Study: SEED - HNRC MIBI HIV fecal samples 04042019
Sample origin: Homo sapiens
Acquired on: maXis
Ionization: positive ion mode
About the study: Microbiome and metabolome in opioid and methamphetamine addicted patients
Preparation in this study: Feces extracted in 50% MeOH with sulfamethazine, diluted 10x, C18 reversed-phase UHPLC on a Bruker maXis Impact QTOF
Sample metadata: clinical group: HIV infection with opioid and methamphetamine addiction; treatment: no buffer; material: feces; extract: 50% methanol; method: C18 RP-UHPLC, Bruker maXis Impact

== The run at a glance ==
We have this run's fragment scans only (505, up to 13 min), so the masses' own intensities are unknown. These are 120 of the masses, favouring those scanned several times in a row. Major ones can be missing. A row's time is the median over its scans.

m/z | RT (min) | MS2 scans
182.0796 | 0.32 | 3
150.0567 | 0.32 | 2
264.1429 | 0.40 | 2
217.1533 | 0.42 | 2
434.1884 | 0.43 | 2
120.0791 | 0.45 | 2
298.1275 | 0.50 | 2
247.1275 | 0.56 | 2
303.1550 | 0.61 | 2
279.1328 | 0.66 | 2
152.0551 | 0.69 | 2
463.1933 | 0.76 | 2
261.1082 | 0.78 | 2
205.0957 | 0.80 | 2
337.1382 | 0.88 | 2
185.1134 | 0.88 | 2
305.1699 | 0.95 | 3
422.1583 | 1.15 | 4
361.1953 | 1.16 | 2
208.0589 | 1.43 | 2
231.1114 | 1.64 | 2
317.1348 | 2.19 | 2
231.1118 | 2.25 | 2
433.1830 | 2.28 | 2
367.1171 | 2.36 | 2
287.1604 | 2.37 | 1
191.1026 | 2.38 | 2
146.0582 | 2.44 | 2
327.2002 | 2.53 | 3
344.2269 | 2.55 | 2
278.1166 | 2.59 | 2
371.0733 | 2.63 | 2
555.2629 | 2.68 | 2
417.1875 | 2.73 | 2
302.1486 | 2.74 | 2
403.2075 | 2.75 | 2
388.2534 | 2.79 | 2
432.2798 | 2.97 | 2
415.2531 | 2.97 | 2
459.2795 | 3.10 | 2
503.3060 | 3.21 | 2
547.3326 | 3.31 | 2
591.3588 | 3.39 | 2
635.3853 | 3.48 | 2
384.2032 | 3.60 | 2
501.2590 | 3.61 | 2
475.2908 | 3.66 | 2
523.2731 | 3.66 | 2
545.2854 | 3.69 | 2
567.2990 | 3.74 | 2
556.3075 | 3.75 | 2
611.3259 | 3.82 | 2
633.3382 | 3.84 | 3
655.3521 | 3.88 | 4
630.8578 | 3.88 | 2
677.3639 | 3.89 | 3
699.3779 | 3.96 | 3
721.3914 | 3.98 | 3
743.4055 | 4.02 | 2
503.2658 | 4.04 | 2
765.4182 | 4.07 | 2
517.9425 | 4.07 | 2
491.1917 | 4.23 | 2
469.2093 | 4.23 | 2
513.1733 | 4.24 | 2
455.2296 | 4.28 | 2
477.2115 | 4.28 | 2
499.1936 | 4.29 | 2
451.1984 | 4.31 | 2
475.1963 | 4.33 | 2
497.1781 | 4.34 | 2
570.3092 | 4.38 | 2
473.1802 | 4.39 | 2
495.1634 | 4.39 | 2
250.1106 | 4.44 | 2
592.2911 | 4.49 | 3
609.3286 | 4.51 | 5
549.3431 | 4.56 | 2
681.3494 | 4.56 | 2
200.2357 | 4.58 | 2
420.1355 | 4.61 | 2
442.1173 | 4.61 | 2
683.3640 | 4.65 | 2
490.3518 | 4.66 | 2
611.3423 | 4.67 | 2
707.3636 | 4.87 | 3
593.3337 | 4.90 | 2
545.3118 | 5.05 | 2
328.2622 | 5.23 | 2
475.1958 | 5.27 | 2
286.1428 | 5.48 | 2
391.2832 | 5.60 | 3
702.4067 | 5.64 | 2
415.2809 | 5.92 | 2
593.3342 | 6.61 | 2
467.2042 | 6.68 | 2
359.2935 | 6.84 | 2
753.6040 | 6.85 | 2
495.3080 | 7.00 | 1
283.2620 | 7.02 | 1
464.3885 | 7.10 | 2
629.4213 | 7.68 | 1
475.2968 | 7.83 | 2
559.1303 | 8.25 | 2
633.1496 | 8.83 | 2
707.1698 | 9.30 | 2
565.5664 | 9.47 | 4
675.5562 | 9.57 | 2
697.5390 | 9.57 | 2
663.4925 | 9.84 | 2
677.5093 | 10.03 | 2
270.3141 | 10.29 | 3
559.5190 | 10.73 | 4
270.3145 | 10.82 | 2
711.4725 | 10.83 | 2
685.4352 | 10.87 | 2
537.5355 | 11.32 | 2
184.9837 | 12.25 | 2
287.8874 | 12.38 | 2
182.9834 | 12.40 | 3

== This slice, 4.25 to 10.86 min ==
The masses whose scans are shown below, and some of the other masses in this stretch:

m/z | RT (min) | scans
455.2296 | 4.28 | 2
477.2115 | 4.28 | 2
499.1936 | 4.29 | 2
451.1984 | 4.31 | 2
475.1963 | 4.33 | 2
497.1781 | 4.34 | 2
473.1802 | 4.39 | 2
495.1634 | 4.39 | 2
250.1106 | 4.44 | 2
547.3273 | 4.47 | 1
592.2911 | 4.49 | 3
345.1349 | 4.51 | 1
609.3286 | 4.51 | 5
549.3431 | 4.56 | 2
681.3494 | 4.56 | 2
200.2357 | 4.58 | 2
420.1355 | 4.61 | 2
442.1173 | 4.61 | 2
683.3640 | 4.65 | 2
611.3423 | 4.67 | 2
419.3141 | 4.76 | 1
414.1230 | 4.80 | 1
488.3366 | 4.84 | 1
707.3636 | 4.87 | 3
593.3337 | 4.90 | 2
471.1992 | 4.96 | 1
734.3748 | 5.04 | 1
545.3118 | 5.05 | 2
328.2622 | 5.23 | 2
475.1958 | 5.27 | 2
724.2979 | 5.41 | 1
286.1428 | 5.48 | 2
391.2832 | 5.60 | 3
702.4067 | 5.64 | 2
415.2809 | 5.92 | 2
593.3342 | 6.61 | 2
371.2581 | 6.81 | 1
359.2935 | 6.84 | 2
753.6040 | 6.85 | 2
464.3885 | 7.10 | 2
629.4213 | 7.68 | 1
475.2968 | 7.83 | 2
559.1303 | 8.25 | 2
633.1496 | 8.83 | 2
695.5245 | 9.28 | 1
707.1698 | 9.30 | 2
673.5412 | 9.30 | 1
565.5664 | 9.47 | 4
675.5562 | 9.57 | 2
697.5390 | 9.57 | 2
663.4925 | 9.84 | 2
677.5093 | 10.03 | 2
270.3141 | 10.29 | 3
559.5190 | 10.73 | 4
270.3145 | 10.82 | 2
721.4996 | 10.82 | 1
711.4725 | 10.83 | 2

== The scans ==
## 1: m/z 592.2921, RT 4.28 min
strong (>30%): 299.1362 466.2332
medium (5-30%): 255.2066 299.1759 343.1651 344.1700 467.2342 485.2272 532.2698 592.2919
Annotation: Likely formula C29H47NO8S ([M+Na]+, ion C29H47NNaO8S+). A better scan would help confirm this. Estimated probability 0.78.

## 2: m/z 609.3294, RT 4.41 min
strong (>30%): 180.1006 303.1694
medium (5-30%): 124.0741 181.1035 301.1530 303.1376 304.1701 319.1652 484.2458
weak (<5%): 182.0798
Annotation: Likely formula C33H44N4O7 ([M+H]+, ion C33H45N4O7+). Estimated probability 0.81. Likely class: Tetrapyrroles and derivatives. A better scan would help confirm this.
Ranked candidates for C33H44N4O7 [M+H]+:
- CCC1=C(C)C(Cc2[nH]c(Cc3[nH]c(CC4NC(=O)C(C)=C4CCO)c(C)c3CCC(=O)O)c(CCC(=O)O)c2C)NC1=O 0.25
- CC=C1C(=O)NC(Cc2[nH]c(Cc3[nH]c(=CC4NC(=O)C(C)C4CC)c(=CO)c3CCC(=O)O)c(CCC(=O)O)c2C)C1C 0.03
- CCC1C(=O)NC(Cc2[nH]c(Cc3[nH]c(C=C4NC(=O)C(C)C4CC)c(C)c3CCC(=O)O)c(CCC(=O)O)c2C)C1=CO 0.03
- none of these 0.69
Peak formulas, by exact mass:
- 124.0741 C7H10NO+
- 180.1006 C10H14NO2+
- 182.0798 C9H12NO3+
- 319.1652 C22H23O2+
- 484.2458 C31H34NO4+

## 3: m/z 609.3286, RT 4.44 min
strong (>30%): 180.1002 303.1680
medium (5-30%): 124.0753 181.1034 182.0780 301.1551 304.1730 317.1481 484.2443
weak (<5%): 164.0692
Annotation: Likely formula C33H44N4O7 ([M+H]+, ion C33H45N4O7+). Estimated probability 0.86. Likely class: Tetrapyrroles and derivatives.
Peak formulas, by exact mass:
- 124.0753 C7H10NO+
- 180.1002 C10H14NO2+
- 182.0780 C9H12NO3+
- 301.1551 C22H21O+
- 484.2443 C31H34NO4+

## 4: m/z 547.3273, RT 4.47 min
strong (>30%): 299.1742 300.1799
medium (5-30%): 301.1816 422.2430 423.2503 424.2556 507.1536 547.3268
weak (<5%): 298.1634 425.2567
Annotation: Likely formula C32H42N4O4 ([M+H]+, ion C32H43N4O4+). A better scan would help confirm this. Estimated probability 0.75.
Peak formulas, by exact mass:
- 423.2503 C27H35O4+
- 547.3268 C32H43N4O4+ (precursor)

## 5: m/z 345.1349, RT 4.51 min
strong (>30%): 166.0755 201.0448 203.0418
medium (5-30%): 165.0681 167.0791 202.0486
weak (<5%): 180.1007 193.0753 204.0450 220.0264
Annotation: [M+H]+ of C19H21ClN2O2, probably De(carboxymethoxy) cetirizine acetic acid, O=C(O)CN1CCN(C(c2ccccc2)c2ccc(Cl)cc2)CC1. Estimated probability 0.78. Likely class: Benzene and substituted derivatives.
Ranked candidates for C19H21ClN2O2 [M+H]+:
- De(carboxymethoxy) cetirizine acetic acid, O=C(O)CN1CCN(C(c2ccccc2)c2ccc(Cl)cc2)CC1 0.78
- none of these 0.22
Peak formulas, by exact mass:
- 165.0681 C13H9+
- 180.1007 C10H14NO2+
- 201.0448 C13H10Cl+ (*C(c1ccccc1)c1ccc(Cl)cc1)

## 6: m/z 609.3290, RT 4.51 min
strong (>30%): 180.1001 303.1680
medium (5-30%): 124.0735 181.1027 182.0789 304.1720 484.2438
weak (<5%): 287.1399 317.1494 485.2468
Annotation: Likely formula C33H44N4O7 ([M+H]+, ion C33H45N4O7+). Estimated probability 0.79. Likely class: Tetrapyrroles and derivatives. A better scan would help confirm this.
Ranked candidates for C33H44N4O7 [M+H]+:
- CCC1=C(C)C(Cc2[nH]c(Cc3[nH]c(CC4NC(=O)C(C)=C4CCO)c(C)c3CCC(=O)O)c(CCC(=O)O)c2C)NC1=O 0.22
- CC=C1C(=O)NC(Cc2[nH]c(Cc3[nH]c(=CC4NC(=O)C(C)C4CC)c(=CO)c3CCC(=O)O)c(CCC(=O)O)c2C)C1C 0.03
- CCC1C(=O)NC(Cc2[nH]c(Cc3[nH]c(C=C4NC(=O)C(C)C4CC)c(C)c3CCC(=O)O)c(CCC(=O)O)c2C)C1=CO 0.03
- none of these 0.72
Peak formulas, by exact mass:
- 124.0735 C7H10NO+
- 180.1001 C10H14NO2+
- 182.0789 C9H12NO3+

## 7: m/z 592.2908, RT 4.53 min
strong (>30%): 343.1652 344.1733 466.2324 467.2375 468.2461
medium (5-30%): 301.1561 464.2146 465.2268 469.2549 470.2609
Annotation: Likely formula C29H47NO8S ([M+Na]+, ion C29H47NNaO8S+). A better scan would help confirm this. Estimated probability 0.78.

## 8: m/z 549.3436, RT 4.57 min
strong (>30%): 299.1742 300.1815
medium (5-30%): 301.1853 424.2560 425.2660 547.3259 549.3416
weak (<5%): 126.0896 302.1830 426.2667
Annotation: Likely formula C32H44N4O4 ([M+H]+, ion C32H45N4O4+). Estimated probability 0.88. Likely class: Tetrapyrroles and derivatives. A better scan would help confirm this.
Peak formulas, by exact mass:
- 425.2660 C27H37O4+
- 549.3416 C32H45N4O4+ (precursor)

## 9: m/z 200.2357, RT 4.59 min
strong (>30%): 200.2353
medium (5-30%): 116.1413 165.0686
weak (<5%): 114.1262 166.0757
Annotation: Ion formula C13H30N+; adduct and structure open. Estimated probability 0.94. Likely class: Organonitrogen compounds. A better scan would help confirm this.
Peak formulas, by exact mass:
- 114.1262 C7H16N+ loss of C6H14
- 116.1413 C7H18N+ loss of C6H12
- 200.2353 C13H30N+ (precursor)

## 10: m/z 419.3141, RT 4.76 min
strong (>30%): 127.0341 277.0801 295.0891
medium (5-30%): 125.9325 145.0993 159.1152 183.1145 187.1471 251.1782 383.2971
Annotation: Tentative composition C26H43O4+. A better scan would help confirm this. Some main peaks are unassigned, so the spectrum may be mixed.

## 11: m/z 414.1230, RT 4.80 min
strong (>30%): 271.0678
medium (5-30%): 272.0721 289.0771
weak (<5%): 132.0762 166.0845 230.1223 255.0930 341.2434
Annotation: No confident formula. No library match.

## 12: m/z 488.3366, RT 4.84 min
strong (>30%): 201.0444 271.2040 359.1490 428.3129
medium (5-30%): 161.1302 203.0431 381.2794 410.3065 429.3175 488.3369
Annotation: Ion formula C29H46NO5+; adduct and structure open. A better scan would help confirm this.

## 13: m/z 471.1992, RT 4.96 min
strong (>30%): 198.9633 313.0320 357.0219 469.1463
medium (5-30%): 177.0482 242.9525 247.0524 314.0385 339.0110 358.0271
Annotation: Tentative composition C26H31O8+. A better scan would help confirm this. Some main peaks are unassigned, so the spectrum may be mixed.

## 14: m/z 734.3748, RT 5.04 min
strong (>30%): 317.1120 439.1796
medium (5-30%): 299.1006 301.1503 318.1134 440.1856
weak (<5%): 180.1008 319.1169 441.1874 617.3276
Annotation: Candidate ion formulas, none certain: C38H56NO13+ 0.09. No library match.

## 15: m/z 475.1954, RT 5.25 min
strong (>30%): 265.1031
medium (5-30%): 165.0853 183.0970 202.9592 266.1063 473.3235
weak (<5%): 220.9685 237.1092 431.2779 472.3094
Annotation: Likely formula C20H36O9S ([M+Na]+, ion C20H36NaO9S+). Estimated probability 0.84. Likely class: Fatty Acyls.
Peak formulas, by exact mass:
- 165.0853 C8H14NaO2+
- 183.0970 C8H16NaO3+
- 202.9592 C4H4NaO6S+
- 265.1031 C12H18NaO5+

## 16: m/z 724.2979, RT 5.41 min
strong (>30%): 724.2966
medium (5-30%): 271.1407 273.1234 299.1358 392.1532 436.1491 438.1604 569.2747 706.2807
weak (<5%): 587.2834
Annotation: Precursor loses H2O to 706.2807. No confident formula. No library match.

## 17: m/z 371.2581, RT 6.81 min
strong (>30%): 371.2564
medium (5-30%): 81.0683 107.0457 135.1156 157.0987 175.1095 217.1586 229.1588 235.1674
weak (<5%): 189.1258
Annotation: Tentative composition C24H35O3+. Estimated probability 0.84.
Peak formulas, by exact mass:
- 81.0683 C6H9+
- 135.1156 C10H15+
- 157.0987 C12H13+
- 175.1095 C12H15O+
- 189.1258 C13H17O+
- 217.1586 C15H21O+
- 235.1674 C15H23O2+
- 371.2564 C24H35O3+ (precursor)

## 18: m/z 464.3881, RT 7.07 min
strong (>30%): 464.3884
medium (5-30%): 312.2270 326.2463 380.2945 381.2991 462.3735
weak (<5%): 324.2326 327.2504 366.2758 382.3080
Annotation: Likely formula C32H49NO ([M+H]+, ion C32H50NO+). Estimated probability 0.74.
Peak formulas, by exact mass:
- 312.2270 C21H30NO+
- 326.2463 C22H32NO+
- 366.2758 C25H36NO+ loss of C7H14
- 380.2945 C26H38NO+ loss of C6H12
- 382.3080 C26H40NO+ loss of C6H10
- 464.3884 C32H50NO+ (precursor)

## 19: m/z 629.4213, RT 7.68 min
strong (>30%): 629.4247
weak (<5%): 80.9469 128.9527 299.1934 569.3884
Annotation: Tentative composition C34H61O10+. Another ion of the same compound would help confirm this.

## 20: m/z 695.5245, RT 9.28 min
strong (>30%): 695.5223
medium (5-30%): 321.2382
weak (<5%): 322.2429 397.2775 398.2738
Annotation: Tentative composition C42H72NaO6+. A better scan would help confirm this. Estimated probability 0.70.

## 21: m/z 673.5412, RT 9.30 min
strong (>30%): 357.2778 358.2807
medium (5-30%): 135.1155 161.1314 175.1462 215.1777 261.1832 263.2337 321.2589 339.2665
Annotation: [M+H]+ of C42H72O6; a weak lead is CCCCCCCCC=CCCCCCCCC(=O)OC1CCC2(C)C(C1)CC(O)C1C2CC(O)C2(C)C(C(C)CCC(=O)O)CCC12 or something close to it. A better scan would help confirm this. Estimated probability 0.69.
Peak formulas, by exact mass:
- 135.1155 C10H15+
- 161.1314 C12H17+
- 175.1462 C13H19+
- 215.1777 C16H23+
- 261.1832 C17H25O2+
- 263.2337 C18H31O+
- 321.2589 C17H37O5+
- 339.2665 C24H35O+
- 357.2778 C24H37O2+

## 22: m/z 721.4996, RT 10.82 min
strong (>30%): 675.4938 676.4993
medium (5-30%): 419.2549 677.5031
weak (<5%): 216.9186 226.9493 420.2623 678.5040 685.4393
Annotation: Precursor loses CH2O2 to 675.4938. Candidate ion formulas, none certain: C45H69O7+ 0.38. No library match.

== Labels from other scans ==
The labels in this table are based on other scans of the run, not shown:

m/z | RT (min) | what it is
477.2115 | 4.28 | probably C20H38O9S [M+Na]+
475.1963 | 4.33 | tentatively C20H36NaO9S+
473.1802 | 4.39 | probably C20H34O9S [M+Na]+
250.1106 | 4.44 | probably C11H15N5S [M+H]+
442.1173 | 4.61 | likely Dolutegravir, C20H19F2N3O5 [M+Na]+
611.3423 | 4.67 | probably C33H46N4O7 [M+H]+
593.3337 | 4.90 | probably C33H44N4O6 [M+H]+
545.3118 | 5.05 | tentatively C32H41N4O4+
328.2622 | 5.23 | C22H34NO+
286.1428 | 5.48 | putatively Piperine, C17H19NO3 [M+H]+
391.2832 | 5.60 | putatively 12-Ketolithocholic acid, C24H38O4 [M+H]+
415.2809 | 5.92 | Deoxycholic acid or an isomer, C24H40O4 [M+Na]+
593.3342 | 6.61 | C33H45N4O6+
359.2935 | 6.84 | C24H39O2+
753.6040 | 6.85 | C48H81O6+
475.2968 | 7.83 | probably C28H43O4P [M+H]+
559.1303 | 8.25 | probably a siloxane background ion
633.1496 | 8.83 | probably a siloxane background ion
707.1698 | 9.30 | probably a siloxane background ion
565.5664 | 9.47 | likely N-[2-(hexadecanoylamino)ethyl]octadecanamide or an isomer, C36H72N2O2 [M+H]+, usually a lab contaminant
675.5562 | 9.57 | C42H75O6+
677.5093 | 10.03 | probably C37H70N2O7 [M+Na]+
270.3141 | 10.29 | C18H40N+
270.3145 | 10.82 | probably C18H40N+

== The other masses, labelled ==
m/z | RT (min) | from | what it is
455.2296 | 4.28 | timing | probably [M+H]+ of the molecule that gives 477.2115 (C20H38O9S)
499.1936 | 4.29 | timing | probably [M+2Na-H]+ of the molecule that gives 477.2115 (C20H38O9S)
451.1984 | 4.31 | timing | probably [M+H]+ of the molecule that gives 473.1802 (C20H34O9S)
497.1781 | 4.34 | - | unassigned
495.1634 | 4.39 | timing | probably [M+2Na-H]+ of the molecule that gives 473.1802 (C20H34O9S)
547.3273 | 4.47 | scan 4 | probably C32H42N4O4 [M+H]+
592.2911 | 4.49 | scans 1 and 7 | probably C29H47NO8S [M+Na]+
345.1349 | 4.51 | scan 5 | likely De(carboxymethoxy) cetirizine acetic acid, C19H21ClN2O2 [M+H]+
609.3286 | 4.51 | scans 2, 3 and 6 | probably C33H44N4O7 [M+H]+
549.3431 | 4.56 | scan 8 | probably C32H44N4O4 [M+H]+
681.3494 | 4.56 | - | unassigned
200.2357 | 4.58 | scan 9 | probably C13H30N+
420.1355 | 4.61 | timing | probably [M+H]+ of the molecule that gives 442.1173 (likely Dolutegravir)
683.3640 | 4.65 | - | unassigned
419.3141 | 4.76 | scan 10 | tentatively C26H43O4+ (the spectrum may be mixed)
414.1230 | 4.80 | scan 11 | unassigned
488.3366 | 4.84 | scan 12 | probably C29H46NO5+
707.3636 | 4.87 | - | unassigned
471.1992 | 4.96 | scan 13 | tentatively C26H31O8+ (the spectrum may be mixed)
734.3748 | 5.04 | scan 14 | unassigned
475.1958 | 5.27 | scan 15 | probably C20H36O9S [M+Na]+
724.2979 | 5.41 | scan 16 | unassigned
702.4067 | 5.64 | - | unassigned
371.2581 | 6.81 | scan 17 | tentatively C24H35O3+
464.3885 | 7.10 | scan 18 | probably C32H49NO [M+H]+
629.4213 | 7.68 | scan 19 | tentatively C34H61O10+
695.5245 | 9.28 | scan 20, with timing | probably [M+Na]+ of the molecule that gives 673.5412 (C42H72O6)
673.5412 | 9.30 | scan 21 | tentatively CCCCCCCCC=CCCCCCCCC(=O)OC1CCC2(C)C(C1)CC(O)C1C2CC(O)C2(C)C(C(C)CCC(=O)O)CCC12 or an isomer, C42H72O6 [M+H]+
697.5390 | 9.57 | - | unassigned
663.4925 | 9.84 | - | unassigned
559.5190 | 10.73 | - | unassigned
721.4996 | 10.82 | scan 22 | unassigned
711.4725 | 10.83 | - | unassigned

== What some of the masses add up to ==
- At 4.28 min, 3 masses probably come from one molecule, C20H38O9S: 477.2115 [M+Na]+, 455.2296 [M+H]+ and 499.1936 [M+2Na-H]+.
- At 4.39 min, 3 masses probably come from one molecule, C20H34O9S: 473.1802 [M+Na]+, 451.1984 [M+H]+ and 495.1634 [M+2Na-H]+.
- At 4.61 min, 2 masses probably come from one molecule, likely Dolutegravir (C20H19F2N3O5): 442.1173 [M+Na]+ and 420.1355 [M+H]+.
- At 9.30 min, 2 masses probably come from one molecule, tentatively CCCCCCCCC=CCCCCCCCC(=O)OC1CCC2(C)C(C1)CC(O)C1C2CC(O)C2(C)C(C(C)CCC(=O)O)CCC12 or an isomer (C42H72O6): 673.5412 [M+H]+ and 695.5245 [M+Na]+.